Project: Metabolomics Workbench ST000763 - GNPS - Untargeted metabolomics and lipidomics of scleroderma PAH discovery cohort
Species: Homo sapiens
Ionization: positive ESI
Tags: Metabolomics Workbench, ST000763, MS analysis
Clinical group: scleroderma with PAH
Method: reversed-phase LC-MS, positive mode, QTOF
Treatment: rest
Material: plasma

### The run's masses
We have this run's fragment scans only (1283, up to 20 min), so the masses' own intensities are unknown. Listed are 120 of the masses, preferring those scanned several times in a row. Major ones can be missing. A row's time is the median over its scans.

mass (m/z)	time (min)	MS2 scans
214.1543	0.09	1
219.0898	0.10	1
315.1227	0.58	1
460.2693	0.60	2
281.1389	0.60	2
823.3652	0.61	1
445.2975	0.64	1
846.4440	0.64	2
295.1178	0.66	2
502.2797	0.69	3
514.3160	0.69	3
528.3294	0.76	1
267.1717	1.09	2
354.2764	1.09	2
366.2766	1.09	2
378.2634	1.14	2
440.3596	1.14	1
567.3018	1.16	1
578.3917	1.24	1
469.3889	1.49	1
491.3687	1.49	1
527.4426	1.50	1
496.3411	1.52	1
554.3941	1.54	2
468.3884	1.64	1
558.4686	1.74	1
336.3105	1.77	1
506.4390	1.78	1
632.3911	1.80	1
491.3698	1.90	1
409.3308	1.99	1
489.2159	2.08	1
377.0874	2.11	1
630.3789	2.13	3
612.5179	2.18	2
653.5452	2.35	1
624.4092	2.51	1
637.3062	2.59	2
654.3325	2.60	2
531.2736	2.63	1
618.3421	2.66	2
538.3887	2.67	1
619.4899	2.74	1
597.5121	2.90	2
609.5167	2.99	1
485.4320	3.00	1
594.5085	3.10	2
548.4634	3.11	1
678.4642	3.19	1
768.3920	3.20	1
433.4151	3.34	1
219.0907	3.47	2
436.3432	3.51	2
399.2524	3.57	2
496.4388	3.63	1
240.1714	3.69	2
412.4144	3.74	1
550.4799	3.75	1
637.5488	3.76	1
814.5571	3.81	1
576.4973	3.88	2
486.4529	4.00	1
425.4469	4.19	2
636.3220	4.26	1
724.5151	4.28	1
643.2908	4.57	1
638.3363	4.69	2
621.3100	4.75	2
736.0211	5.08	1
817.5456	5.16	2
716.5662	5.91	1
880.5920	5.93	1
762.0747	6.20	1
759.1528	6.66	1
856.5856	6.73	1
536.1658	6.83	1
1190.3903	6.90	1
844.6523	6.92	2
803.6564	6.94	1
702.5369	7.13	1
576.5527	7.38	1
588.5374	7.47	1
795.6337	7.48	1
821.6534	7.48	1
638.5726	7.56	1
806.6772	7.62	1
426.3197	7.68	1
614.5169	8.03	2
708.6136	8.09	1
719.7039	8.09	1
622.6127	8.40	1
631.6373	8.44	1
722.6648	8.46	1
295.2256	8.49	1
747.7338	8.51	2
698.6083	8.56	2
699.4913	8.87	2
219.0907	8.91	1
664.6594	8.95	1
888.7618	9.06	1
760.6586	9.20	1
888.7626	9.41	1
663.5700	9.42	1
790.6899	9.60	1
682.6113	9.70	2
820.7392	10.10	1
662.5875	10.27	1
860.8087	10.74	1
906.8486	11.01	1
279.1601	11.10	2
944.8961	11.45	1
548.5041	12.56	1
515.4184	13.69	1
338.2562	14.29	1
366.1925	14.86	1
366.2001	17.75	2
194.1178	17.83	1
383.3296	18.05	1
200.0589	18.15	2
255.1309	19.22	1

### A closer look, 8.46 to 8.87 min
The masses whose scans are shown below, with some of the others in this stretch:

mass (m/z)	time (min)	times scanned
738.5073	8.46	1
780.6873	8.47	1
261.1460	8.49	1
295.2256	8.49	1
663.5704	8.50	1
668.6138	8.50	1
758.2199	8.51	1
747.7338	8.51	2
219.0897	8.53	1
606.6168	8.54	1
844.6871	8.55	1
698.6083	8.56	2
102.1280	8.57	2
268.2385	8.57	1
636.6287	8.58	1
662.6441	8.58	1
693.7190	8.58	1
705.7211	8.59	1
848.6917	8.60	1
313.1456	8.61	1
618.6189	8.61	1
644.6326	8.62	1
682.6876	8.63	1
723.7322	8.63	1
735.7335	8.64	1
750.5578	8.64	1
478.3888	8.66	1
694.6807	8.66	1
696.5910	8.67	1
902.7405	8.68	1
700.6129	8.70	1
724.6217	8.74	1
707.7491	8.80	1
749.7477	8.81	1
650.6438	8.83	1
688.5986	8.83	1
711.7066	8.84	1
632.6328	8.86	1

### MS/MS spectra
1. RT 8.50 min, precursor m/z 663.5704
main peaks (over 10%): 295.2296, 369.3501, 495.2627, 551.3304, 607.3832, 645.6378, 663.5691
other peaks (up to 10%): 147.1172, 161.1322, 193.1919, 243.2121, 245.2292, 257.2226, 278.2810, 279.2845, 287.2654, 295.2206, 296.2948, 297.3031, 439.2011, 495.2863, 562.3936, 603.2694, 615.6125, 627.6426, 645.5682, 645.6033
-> Likely formula C45H74O3 ([M+H]+, ion C45H75O3+).

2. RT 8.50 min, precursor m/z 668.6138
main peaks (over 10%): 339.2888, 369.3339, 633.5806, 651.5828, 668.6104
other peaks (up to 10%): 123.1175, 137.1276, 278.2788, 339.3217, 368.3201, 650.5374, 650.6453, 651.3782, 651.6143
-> Neutral losses: H2O + NH3 to 633.5806. Small ions: 123.1175 C9H15+.

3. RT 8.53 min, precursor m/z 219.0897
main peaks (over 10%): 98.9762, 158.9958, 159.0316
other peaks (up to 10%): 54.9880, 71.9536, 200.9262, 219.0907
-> Likely metal adduct ion.

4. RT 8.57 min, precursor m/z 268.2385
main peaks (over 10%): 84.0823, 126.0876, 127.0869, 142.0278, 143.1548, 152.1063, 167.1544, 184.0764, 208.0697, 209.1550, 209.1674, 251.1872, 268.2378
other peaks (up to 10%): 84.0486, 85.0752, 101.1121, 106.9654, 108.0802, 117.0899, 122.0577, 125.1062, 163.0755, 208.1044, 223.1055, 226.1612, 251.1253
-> Small ions: 167.1544 C10H19N2+, 143.1548 C8H19N2+, 85.0752 C4H9N2+.

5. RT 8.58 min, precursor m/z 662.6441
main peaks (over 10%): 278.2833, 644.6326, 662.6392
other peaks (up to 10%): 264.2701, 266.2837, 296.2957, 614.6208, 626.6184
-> A weak lead: Cer 43:2;O2, C43H83NO3, [M+H]+.
Fragment ions: 662.6392 C43H84NO3+ precursor | 644.6326 C43H82NO2+ (H2O lost) | 296.2957 C19H38NO+ | 278.2833 C19H36N+

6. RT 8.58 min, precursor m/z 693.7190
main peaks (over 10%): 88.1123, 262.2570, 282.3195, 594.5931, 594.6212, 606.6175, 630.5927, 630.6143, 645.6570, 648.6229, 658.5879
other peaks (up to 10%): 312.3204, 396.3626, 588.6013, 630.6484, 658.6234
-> Likely inorganic or metal-containing ion. This scan alone may not settle the call.

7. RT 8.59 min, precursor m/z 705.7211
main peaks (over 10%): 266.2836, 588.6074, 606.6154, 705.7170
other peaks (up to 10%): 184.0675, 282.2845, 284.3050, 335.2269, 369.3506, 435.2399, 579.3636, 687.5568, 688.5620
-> Tentative formulas, best first: C46H93N2O2+, score 0.28.

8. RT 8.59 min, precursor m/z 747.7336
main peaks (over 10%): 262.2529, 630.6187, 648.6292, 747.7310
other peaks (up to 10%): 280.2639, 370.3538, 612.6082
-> A weak lead: Cer 48:3;O2, C48H91NO3, [M+NH4]+.
Fragment ions: 747.7310 C48H95N2O3+ precursor | 648.6292 C42H82NO3+ (C6H13N lost) | 630.6187 C42H80NO2+ (C6H15NO lost) | 262.2529 C18H32N+

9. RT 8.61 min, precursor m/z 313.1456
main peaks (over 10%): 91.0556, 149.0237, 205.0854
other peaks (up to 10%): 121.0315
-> [M+H]+ of C19H20O4; probably Benzyl butyl phthalate, CCCCOC(=O)c1ccccc1C(=O)OCc1ccccc1 or a near isomer. Likely class: Benzene and substituted derivatives.
Possible structures for C19H20O4 [M+H]+ (probability): Benzyl butyl phthalate, CCCCOC(=O)c1ccccc1C(=O)OCc1ccccc1, p=0.45 | other, p=0.55
Fragment ions: 205.0854 C12H13O3+ (C7H8O lost) | 149.0237 C8H5O3+ (C11H16O lost)

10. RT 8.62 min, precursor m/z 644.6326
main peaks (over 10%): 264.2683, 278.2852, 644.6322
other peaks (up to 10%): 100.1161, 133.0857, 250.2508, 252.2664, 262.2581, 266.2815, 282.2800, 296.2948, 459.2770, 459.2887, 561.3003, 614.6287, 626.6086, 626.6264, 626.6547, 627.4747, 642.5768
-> Appears at about the same time as scan 5, and the two masses fit one molecule, C43H83NO3, as [M+H]+ there and [M+H-H2O]+ here. That would make the ion C43H82NO2+.
Fragment ions: 644.6322 C43H82NO2+ precursor | 626.6264 C43H80NO+ (H2O lost) | 614.6287 C42H80NO+ (CH2O lost) | 282.2800 C18H36NO+ | 278.2852 C19H36N+ | 264.2683 C18H34N+

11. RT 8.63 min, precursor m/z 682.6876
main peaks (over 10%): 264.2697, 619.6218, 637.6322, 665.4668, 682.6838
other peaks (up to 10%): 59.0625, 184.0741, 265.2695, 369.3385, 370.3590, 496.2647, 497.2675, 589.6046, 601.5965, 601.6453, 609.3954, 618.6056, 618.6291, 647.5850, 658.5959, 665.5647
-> Neutral losses: C2H7N to 637.6322. Tentative formulas, best first: C47H88NO+, score 0.74. If C47H88NO+: peaks explained: 637.6322 C45H81O+, 619.6218 C45H79+, 264.2697 C18H34N+.

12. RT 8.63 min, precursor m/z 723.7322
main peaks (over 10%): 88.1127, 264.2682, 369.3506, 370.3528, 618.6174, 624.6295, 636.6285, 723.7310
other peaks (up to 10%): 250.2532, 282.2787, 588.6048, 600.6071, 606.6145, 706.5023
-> Small ions: 88.1127 C5H14N+. Tentative formulas, best first: C46H95N2O3+, score 0.30.

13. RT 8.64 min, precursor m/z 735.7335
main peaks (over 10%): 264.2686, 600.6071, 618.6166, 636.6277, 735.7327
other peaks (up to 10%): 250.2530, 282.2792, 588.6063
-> A weak lead: Cer 47:2;O2, C47H91NO3, [M+NH4]+.
Fragment ions: 735.7327 C47H95N2O3+ precursor | 636.6277 C41H82NO3+ (C6H13N lost) | 618.6166 C41H80NO2+ (C6H15NO lost) | 264.2686 C18H34N+ | 250.2530 C17H32N+

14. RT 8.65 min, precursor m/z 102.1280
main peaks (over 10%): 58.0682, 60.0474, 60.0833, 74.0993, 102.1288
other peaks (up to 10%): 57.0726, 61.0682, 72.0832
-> Tentative composition C6H16N+.

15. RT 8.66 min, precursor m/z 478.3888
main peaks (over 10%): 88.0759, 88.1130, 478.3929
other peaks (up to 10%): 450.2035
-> Tentative composition C29H52NO4+. Likely class: Steroids and steroid derivatives.
Fragment ions: 478.3929 C29H52NO4+ precursor | 88.1130 C5H14N+ | 88.0759 C4H10NO+

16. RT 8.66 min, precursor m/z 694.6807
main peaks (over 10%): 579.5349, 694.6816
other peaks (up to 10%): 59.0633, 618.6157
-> Likely inorganic or metal-containing ion.

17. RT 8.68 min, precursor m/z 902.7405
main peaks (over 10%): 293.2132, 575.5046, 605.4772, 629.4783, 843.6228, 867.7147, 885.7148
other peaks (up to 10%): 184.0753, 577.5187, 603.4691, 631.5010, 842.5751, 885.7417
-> Tentative composition C55H100NO8+.
Fragment ions: 885.7148 C55H97O8+ (NH3 lost) | 867.7147 C55H95O7+ (H2O + NH3 lost) | 629.4783 C39H65O6+ | 605.4772 C37H65O6+ | 575.5046 C37H67O4+ | 293.2132 C18H29O3+ | 184.0753 C12H10NO+

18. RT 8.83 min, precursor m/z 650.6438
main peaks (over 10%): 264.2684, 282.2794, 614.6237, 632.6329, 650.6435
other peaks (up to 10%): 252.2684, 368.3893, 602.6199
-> The fragments point to ceramide: Cer 18:1;O2/24:0, C42H83NO3, [M+H]+.
Fragment ions: 650.6435 C42H84NO3+ precursor | 632.6329 C42H82NO2+ (H2O lost) | 614.6237 C42H80NO+ (2 H2O lost) | 282.2794 C18H36NO+ | 264.2684 C18H34N+ | 252.2684 C17H34N+

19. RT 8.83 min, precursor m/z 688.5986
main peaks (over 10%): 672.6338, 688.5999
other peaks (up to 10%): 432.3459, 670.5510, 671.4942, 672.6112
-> Appears at about the same time as scan 18, and the two masses fit one molecule, C42H83NO3, as [M+H]+ there and [M+K]+ here. That would make the ion C42H83KNO3+.

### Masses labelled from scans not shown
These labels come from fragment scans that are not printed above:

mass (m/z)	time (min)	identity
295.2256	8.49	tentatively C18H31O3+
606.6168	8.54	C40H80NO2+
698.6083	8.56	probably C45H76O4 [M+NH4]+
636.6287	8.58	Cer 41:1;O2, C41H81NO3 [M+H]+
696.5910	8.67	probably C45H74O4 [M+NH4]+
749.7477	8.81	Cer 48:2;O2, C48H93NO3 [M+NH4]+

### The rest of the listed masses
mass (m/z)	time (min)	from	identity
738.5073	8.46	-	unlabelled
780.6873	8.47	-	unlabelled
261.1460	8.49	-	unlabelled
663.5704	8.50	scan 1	probably C45H74O3 [M+H]+
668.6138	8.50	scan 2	unlabelled
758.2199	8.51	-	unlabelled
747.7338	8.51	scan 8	tentatively Cer 48:3;O2, C48H91NO3 [M+NH4]+
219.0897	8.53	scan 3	probably a metal adduct ion
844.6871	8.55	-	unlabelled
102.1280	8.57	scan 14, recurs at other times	tentatively C6H16N+ (perhaps background, or a peak's tail)
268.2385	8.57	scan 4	unlabelled
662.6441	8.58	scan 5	tentatively Cer 43:2;O2, C43H83NO3 [M+H]+
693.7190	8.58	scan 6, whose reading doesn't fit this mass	unlabelled
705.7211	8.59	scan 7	unlabelled
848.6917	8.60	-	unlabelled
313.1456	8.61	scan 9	likely Benzyl butyl phthalate or an isomer, C19H20O4 [M+H]+, usually a lab contaminant
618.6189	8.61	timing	probably [M+H-H2O]+ of the molecule that gives 636.6287 (Cer 41:1;O2)
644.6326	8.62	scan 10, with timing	probably [M+H-H2O]+ of the molecule that gives 662.6441 (tentatively Cer 43:2;O2)
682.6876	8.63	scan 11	unlabelled
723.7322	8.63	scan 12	unlabelled
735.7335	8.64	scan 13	tentatively Cer 47:2;O2, C47H91NO3 [M+NH4]+
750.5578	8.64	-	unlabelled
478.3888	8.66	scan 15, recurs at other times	tentatively C29H52NO4+ (perhaps background, or a peak's tail)
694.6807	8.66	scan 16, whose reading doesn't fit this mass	unlabelled
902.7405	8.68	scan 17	tentatively C55H100NO8+
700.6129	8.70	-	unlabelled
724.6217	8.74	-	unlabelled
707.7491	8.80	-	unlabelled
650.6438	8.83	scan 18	Cer 18:1;O2/24:0, C42H83NO3 [M+H]+
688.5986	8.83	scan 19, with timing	probably [M+K]+ of the molecule that gives 650.6438 (Cer 18:1;O2/24:0)
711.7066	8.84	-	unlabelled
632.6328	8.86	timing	probably [M+H-H2O]+ of the molecule that gives 650.6438 (Cer 18:1;O2/24:0)

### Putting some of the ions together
- At 8.58 min, 2 masses probably come from one molecule, Cer 41:1;O2 (C41H81NO3): 636.6287 [M+H]+ and 618.6189 [M+H-H2O]+.
- At 8.58 min, 2 masses probably come from one molecule, tentatively Cer 43:2;O2 (C43H83NO3): 662.6441 [M+H]+ and 644.6326 [M+H-H2O]+.
- At 8.83 min, 3 masses probably come from one molecule, Cer 18:1;O2/24:0 (C42H83NO3): 650.6438 [M+H]+, 688.5986 [M+K]+ and 632.6328 [M+H-H2O]+.